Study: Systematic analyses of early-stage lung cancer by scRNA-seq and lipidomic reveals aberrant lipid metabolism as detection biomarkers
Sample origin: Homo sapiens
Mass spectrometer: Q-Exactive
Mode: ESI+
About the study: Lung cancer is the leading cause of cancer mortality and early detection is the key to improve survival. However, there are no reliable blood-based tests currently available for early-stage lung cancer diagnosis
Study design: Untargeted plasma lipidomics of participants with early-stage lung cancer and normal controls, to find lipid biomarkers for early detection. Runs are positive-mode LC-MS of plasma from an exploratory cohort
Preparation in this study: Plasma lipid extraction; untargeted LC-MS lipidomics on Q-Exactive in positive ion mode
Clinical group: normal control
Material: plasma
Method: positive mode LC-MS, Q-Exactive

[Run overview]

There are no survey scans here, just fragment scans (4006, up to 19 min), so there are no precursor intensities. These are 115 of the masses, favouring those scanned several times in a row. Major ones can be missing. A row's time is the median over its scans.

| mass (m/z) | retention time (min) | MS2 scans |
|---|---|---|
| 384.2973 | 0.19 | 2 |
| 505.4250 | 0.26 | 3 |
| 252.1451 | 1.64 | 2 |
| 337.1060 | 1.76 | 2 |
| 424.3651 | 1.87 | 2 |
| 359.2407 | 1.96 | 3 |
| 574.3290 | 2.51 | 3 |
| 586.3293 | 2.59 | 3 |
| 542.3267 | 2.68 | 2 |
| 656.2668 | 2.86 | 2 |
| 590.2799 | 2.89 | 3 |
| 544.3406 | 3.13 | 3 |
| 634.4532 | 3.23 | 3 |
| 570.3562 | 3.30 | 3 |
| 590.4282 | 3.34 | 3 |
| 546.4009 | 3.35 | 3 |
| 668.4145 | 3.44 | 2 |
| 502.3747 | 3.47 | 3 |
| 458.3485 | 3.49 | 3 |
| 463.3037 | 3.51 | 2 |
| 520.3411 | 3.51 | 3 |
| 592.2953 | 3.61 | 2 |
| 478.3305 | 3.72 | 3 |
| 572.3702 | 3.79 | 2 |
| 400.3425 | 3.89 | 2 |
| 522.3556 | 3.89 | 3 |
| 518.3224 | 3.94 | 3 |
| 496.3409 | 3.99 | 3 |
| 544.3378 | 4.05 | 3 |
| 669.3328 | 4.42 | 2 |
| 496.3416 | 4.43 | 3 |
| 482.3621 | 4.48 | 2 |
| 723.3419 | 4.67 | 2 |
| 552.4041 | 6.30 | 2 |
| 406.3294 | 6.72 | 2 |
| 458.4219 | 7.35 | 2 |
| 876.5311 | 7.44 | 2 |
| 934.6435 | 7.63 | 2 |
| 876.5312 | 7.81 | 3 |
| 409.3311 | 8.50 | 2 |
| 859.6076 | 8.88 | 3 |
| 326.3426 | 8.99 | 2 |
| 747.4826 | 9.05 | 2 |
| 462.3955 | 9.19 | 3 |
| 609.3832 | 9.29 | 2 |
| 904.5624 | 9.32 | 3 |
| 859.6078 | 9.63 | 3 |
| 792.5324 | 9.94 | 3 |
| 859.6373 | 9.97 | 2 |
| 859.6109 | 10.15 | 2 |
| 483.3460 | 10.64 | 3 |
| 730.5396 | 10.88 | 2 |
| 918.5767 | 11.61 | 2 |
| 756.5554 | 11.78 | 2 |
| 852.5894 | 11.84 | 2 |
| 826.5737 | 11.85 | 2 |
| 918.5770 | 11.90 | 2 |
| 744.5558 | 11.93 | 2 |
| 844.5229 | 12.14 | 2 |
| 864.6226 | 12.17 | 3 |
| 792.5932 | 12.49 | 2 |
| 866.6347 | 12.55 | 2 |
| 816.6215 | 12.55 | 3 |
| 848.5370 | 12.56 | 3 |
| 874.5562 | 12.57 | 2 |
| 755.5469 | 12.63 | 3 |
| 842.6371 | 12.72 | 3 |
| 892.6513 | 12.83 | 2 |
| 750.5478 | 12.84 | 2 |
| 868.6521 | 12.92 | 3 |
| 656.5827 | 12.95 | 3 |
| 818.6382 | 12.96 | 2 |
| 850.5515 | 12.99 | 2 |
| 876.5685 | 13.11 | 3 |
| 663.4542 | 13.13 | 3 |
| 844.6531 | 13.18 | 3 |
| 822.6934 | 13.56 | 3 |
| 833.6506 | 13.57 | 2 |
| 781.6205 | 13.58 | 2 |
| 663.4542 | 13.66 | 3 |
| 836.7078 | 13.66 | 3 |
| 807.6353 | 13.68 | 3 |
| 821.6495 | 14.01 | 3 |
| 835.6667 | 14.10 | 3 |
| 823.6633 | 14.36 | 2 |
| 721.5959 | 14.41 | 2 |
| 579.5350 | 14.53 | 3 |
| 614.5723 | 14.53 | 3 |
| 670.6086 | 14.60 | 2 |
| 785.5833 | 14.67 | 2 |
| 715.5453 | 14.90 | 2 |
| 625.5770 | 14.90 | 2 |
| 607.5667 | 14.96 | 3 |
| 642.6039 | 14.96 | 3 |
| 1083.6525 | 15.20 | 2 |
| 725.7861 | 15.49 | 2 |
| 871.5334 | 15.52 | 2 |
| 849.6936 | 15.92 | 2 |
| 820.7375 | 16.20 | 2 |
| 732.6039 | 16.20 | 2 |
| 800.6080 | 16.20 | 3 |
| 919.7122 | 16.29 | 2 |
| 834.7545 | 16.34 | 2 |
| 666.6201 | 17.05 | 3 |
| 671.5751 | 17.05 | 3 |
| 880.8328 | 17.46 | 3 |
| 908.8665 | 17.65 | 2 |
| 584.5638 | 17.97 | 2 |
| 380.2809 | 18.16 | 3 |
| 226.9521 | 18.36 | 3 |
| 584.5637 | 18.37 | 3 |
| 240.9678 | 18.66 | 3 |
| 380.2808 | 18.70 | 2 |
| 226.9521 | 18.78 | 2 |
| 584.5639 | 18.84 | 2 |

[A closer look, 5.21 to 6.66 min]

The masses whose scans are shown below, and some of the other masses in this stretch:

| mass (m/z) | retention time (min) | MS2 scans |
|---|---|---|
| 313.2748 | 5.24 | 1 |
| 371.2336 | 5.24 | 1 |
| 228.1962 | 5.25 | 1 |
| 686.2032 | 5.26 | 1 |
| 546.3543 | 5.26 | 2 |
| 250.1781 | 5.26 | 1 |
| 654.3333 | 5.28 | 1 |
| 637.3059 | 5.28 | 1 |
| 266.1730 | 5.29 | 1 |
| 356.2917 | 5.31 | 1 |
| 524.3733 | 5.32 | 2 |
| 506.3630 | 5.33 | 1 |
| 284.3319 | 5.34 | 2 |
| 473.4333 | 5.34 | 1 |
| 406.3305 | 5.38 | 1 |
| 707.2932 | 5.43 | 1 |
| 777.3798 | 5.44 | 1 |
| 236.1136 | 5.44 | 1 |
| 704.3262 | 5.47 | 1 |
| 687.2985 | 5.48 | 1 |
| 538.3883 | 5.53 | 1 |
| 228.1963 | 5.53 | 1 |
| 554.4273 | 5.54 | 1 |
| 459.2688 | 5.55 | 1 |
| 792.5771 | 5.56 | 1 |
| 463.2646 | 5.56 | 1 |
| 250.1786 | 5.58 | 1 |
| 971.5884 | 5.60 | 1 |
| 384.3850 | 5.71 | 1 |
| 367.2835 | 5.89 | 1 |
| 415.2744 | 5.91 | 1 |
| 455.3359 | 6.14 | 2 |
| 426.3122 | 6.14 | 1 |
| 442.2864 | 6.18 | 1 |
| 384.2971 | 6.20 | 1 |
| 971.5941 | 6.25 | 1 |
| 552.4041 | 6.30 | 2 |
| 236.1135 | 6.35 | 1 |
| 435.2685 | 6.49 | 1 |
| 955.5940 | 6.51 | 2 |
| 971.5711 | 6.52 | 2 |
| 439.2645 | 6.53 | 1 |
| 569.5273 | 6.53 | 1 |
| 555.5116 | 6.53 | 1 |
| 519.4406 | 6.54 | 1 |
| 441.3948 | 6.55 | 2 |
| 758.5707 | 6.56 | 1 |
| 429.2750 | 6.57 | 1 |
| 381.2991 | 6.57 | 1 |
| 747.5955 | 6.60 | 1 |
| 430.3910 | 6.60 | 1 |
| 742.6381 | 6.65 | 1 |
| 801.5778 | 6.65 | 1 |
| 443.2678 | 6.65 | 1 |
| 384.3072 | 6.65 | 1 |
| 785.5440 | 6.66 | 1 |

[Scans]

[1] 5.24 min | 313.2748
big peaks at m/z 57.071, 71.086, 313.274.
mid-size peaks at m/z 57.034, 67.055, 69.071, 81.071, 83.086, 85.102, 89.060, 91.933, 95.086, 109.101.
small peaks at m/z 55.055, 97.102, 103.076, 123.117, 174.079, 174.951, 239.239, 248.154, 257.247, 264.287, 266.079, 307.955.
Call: The ion is C19H37O3+. May be an in-source fragment.
Annotated peaks:
- 55.055: C4H7+
- 57.034: C3H5O+
- 57.071: C4H9+
- 67.055: C5H7+
- 69.071: C5H9+
- 71.086: C5H11+
- 81.071: C6H9+
- 83.086: C6H11+
- 85.102: C6H13+
- 95.086: C7H11+
- 97.102: C7H13+
- 103.076: C5H11O2+
- 109.101: C8H13+
- 123.117: C9H15+
- 239.239: C16H31O+
- 313.274: precursor

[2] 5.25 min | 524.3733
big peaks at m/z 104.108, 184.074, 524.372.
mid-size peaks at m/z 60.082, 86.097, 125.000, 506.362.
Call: LPC 18:0, C26H54NO7P, [M+H]+; lysophosphatidylcholine by its class-specific fragments.
Annotated peaks:
- 60.082: C3H10N+
- 86.097: C5H12N+
- 104.108: C5H14NO+
- 125.000: C2H6O4P+
- 184.074: C5H15NO4P+
- 506.362: C26H53NO6P+
- 524.372: precursor

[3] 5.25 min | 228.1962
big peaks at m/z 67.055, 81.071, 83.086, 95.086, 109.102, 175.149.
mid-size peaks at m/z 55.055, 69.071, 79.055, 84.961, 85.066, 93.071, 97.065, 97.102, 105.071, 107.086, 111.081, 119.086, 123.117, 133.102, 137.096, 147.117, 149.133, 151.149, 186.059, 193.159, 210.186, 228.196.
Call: The ion is C13H26NO2+. Likely class: Fatty Acyls.
Annotated peaks:
- 55.055: C4H7+
- 67.055: C5H7+
- 69.071: C5H9+
- 79.055: C6H7+
- 81.071: C6H9+
- 83.086: C6H11+
- 85.066: C5H9O+
- 93.071: C7H9+
- 95.086: C7H11+
- 97.065: C6H9O+
- 97.102: C7H13+
- 105.071: C8H9+
- 107.086: C8H11+
- 109.102: C8H13+
- 111.081: C7H11O+
- 119.086: C9H11+
- 123.117: C9H15+
- 133.102: C10H13+
- 147.117: C11H15+
- 149.133: C11H17+
- 151.149: C11H19+
- 175.149: C13H19+
- 193.159: C13H21O+
- 210.186: C13H24NO+
- 228.196: precursor

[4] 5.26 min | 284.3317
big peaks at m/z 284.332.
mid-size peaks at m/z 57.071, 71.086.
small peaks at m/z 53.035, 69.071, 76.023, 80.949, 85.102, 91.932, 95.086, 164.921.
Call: The ion is C19H42N+.
Annotated peaks:
- 57.071: C4H9+
- 69.071: C5H9+
- 71.086: C5H11+
- 85.102: C6H13+
- 284.332: precursor

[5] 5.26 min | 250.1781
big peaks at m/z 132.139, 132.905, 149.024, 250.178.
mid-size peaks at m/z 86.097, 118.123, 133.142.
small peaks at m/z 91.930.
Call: The ion is C13H25NNaO2+. Another ion of the same compound would help confirm this.
Annotated peaks:
- 86.097: C5H12N+
- 118.123: C6H16NO+
- 132.139: C7H18NO+
- 250.178: precursor

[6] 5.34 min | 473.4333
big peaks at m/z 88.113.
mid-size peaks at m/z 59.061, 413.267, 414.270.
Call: Fragments with one fitting formula: 88.113 C5H14N+, 59.061 C2H7N2+. Candidate ion formulas, none certain: C27H57N2O4+, score 0.39. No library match.

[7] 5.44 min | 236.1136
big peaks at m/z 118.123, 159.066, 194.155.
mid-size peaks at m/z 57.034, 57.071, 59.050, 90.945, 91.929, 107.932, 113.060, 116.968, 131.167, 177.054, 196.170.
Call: The ion is C9H18NO6+.
Annotated peaks:
- 57.034: C3H5O+
- 57.071: C4H9+
- 59.050: C3H7O+
- 113.060: C6H9O2+
- 159.066: C7H11O4+

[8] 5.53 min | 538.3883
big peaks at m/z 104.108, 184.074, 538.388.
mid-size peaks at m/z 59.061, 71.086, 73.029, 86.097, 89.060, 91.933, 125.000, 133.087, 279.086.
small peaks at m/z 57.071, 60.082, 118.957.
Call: lysophosphatidylcholine; LPC 19:0; C27H56NO7P; [M+H]+. The spectrum gives chain length, not branching or attachment site.
Annotated peaks:
- 57.071: C4H9+
- 60.082: C3H10N+
- 71.086: C5H11+
- 73.029: C3H5O2+
- 86.097: C5H12N+
- 104.108: C5H14NO+
- 125.000: C2H6O4P+
- 184.074: C5H15NO4P+
- 538.388: precursor

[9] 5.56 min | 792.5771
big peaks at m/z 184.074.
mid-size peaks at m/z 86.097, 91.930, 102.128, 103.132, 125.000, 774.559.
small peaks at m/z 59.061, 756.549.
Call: [M+H]+ of PC 34:1;O2, C42H82NO10P.
Annotated peaks:
- 86.097: C5H12N+
- 102.128: C6H16N+
- 125.000: C2H6O4P+
- 184.074: C5H15NO4P+

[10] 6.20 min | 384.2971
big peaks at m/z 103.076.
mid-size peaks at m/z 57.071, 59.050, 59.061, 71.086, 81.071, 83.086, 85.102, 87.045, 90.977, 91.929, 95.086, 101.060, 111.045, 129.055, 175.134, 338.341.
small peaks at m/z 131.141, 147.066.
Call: Fragments with one fitting formula: 95.086 C7H11+, 87.045 C4H7O2+, 85.102 C6H13+, 83.086 C6H11+, 81.071 C6H9+, 71.086 C5H11+, 59.061 C2H7N2+, 59.050 C3H7O+, 57.071 C4H9+. Candidate ion formulas, none certain: C19H38N5O3+, score 0.10. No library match.

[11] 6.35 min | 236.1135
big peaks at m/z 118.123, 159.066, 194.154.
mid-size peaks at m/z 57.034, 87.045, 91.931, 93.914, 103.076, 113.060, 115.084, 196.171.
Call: The ion is C9H18NO6+.
Annotated peaks:
- 57.034: C3H5O+
- 87.045: C4H7O2+
- 103.076: C5H11O2+
- 113.060: C6H9O2+
- 159.066: C7H11O4+

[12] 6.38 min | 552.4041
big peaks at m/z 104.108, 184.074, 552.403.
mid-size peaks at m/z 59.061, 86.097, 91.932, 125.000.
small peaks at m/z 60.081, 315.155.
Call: LPC 20:0, C28H58NO7P, [M+H]+; lysophosphatidylcholine by its class-specific fragments.
Annotated peaks:
- 60.081: C3H10N+
- 86.097: C5H12N+
- 104.108: C5H14NO+
- 125.000: C2H6O4P+
- 184.074: C5H15NO4P+
- 552.403: precursor

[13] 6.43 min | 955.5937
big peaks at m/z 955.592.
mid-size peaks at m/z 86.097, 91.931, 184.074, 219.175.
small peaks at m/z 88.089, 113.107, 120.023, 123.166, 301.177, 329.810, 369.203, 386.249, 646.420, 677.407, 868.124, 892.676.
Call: Fragments with one fitting formula: 113.107 C6H13N2+, 86.097 C5H12N+. Formula: undetermined. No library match.

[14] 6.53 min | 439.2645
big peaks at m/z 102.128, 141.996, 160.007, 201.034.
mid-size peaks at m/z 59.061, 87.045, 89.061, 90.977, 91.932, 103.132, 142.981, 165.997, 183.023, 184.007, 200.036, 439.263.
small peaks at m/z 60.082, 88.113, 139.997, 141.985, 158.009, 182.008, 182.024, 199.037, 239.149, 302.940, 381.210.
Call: Fragments with one fitting formula: 102.128 C6H16N+, 89.061 C4H9O2+, 87.045 C4H7O2+, 59.061 C2H7N2+. Candidate ion formulas, none certain: C23H39N2O4S+, score 0.10. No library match.

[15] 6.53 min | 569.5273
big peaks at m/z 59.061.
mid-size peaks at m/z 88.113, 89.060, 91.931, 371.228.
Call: Tentative composition C34H69N2O4+. Another ion of the same compound would help confirm this.
Annotated peaks:
- 59.061: C2H7N2+
- 88.113: C5H14N+

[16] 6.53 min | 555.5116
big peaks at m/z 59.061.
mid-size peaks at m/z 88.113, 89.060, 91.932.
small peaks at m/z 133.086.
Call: Tentative composition C33H67N2O4+. Another ion of the same compound would help confirm this.
Annotated peaks:
- 59.061: C2H7N2+
- 88.113: C5H14N+

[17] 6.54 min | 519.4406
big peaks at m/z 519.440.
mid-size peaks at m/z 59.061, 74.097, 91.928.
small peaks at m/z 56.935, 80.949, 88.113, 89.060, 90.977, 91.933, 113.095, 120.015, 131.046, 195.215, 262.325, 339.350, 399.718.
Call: The ion is C31H60NaO4+. Another ion of the same compound would help confirm this.

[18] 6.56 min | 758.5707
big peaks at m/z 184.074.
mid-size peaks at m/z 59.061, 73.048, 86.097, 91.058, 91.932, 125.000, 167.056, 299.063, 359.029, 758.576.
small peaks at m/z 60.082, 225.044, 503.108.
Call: phosphatidylcholine; PC 34:2; C42H80NO8P; [M+H]+. Sum composition; the individual chains are not resolved.
Annotated peaks:
- 60.082: C3H10N+
- 86.097: C5H12N+
- 125.000: C2H6O4P+
- 184.074: C5H15NO4P+
- 758.576: precursor

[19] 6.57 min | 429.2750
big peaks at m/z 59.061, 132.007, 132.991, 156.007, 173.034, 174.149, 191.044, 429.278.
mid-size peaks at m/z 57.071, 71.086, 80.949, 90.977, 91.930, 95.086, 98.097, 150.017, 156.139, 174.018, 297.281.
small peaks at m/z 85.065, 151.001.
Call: Fragments with one fitting formula: 98.097 C6H12N+, 95.086 C7H11+, 71.086 C5H11+, 59.061 C2H7N2+, 57.071 C4H9+. Formula: undetermined. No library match.

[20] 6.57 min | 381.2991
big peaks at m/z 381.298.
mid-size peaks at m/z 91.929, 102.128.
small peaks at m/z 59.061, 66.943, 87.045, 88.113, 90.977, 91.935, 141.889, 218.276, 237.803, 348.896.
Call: Tentative composition C21H42NaO4+. This scan alone may not settle the call.

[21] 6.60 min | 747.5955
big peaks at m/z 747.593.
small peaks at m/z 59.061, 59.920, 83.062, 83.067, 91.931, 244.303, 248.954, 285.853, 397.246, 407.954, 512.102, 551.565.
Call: Tentative composition C42H84O8P+. This scan alone may not settle the call.

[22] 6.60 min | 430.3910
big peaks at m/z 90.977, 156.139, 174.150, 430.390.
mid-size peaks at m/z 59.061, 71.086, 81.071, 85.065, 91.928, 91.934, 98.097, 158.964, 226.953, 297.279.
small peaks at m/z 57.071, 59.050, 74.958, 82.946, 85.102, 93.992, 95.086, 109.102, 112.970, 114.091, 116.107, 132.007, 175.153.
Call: C25H52NO4+; most likely C25H51NO4 as [M+H]+. No structure assigned.
Candidates for C25H51NO4 [M+H]+, with the chance of each:
- CCCCCCCCCCCCCCCC(=O)OC(C)CN(CC(C)O)CC(C)O (in silico), p=0.19
- none of these, p=0.81
Annotated peaks:
- 57.071: C4H9+
- 59.050: C3H7O+
- 71.086: C5H11+
- 81.071: C6H9+
- 85.065: C5H9O+
- 85.102: C6H13+
- 95.086: C7H11+
- 98.097: C6H12N+
- 109.102: C8H13+
- 114.091: C6H12NO+
- 116.107: C6H14NO+
- 156.139: C9H18NO+
- 174.150: C9H20NO2+
- 297.279: C19H37O2+
- 430.390: precursor

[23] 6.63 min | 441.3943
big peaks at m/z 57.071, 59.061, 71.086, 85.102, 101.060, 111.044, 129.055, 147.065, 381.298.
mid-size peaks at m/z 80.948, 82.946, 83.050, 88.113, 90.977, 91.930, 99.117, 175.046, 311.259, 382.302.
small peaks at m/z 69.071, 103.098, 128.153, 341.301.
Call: C27H53O4+; most likely C27H52O4 as [M+H]+. No structure assigned.
Candidates for C27H52O4 [M+H]+, with the chance of each:
- CCCCCCCCCCCCCOC(=O)CCCCC(=O)OCCCCCCCC (in silico), p=0.14
- none of these, p=0.86
Annotated peaks:
- 57.071: C4H9+
- 69.071: C5H9+
- 71.086: C5H11+
- 83.050: C5H7O+
- 85.102: C6H13+
- 99.117: C7H15+
- 101.060: C5H9O2+
- 111.044: C6H7O2+
- 129.055: C6H9O3+
- 147.065: C6H11O4+
- 311.259: C19H35O3+

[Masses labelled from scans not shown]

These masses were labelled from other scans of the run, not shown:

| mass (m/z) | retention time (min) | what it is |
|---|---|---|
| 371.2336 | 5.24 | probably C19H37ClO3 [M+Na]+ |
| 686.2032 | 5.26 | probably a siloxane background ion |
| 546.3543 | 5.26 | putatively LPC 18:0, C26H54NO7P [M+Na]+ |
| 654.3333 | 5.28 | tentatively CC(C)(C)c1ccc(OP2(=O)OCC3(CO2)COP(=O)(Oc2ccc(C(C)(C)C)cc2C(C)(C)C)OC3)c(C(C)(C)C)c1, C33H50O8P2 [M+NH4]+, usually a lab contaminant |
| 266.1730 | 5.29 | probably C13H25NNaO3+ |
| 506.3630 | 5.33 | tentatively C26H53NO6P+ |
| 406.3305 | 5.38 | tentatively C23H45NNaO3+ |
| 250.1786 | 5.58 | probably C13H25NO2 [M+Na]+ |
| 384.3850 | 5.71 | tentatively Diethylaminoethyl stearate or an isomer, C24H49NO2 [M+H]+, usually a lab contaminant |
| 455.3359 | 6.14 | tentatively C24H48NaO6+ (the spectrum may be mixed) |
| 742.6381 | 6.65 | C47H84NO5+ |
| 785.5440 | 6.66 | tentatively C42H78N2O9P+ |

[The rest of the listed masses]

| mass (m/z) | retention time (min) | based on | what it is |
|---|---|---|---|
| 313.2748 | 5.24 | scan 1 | C19H37O3+ |
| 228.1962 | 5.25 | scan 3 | C13H26NO2+ |
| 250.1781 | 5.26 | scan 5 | probably C13H25NNaO2+ |
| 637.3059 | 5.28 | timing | probably [M+H]+ of the molecule that gives 654.3333 (C33H50O8P2), usually a lab contaminant |
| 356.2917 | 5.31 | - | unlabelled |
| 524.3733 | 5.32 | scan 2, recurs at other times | LPC 18:0, C26H54NO7P [M+H]+ (perhaps background, or a peak's tail) |
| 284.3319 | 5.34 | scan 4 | C19H42N+ |
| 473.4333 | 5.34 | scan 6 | unlabelled |
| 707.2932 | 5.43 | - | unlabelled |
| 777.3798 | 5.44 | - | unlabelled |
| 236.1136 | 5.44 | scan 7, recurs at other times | C9H18NO6+ (perhaps background, or a peak's tail) |
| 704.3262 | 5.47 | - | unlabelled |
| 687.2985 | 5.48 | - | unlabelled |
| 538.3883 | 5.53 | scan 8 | LPC 19:0, C27H56NO7P [M+H]+ |
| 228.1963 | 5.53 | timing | probably [M+H]+ of the molecule that gives 250.1786 (C13H25NO2) |
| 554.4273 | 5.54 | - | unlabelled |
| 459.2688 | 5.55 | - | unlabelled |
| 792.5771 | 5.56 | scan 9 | PC 34:1;O2, C42H82NO10P [M+H]+ |
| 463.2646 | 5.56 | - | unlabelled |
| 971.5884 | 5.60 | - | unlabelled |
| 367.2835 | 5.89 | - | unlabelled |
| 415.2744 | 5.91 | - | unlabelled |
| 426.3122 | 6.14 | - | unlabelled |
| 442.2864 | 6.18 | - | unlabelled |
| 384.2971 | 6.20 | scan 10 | unlabelled |
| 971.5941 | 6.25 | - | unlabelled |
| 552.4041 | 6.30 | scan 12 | LPC 20:0, C28H58NO7P [M+H]+ |
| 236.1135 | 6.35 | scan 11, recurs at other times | C9H18NO6+ (perhaps background, or a peak's tail) |
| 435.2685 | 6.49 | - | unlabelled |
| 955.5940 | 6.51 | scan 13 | unlabelled |
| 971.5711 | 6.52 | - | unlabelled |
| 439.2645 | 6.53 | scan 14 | unlabelled |
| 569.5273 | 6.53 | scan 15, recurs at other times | tentatively C34H69N2O4+ (perhaps background, or a peak's tail) |
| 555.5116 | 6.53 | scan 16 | tentatively C33H67N2O4+ |
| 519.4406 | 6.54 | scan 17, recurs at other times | probably C31H60NaO4+ (perhaps background, or a peak's tail) |
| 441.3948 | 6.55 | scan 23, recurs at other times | probably C27H52O4 [M+H]+ (perhaps background, or a peak's tail) |
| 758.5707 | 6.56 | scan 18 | PC 34:2, C42H80NO8P [M+H]+ |
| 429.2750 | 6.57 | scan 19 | unlabelled |
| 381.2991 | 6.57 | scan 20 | tentatively C21H42NaO4+ |
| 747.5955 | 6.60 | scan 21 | tentatively C42H84O8P+ |
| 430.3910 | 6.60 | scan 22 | probably C25H51NO4 [M+H]+ |
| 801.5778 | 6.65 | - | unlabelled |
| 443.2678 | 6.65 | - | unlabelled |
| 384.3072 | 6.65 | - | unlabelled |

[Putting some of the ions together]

- At 5.28 min, 2 masses probably come from one molecule, tentatively CC(C)(C)c1ccc(OP2(=O)OCC3(CO2)COP(=O)(Oc2ccc(C(C)(C)C)cc2C(C)(C)C)OC3)c(C(C)(C)C)c1 (C33H50O8P2), usually a lab contaminant: 654.3333 [M+NH4]+ and 637.3059 [M+H]+.
- At 5.58 min, 2 masses probably come from one molecule, C13H25NO2: 250.1786 [M+Na]+ and 228.1963 [M+H]+.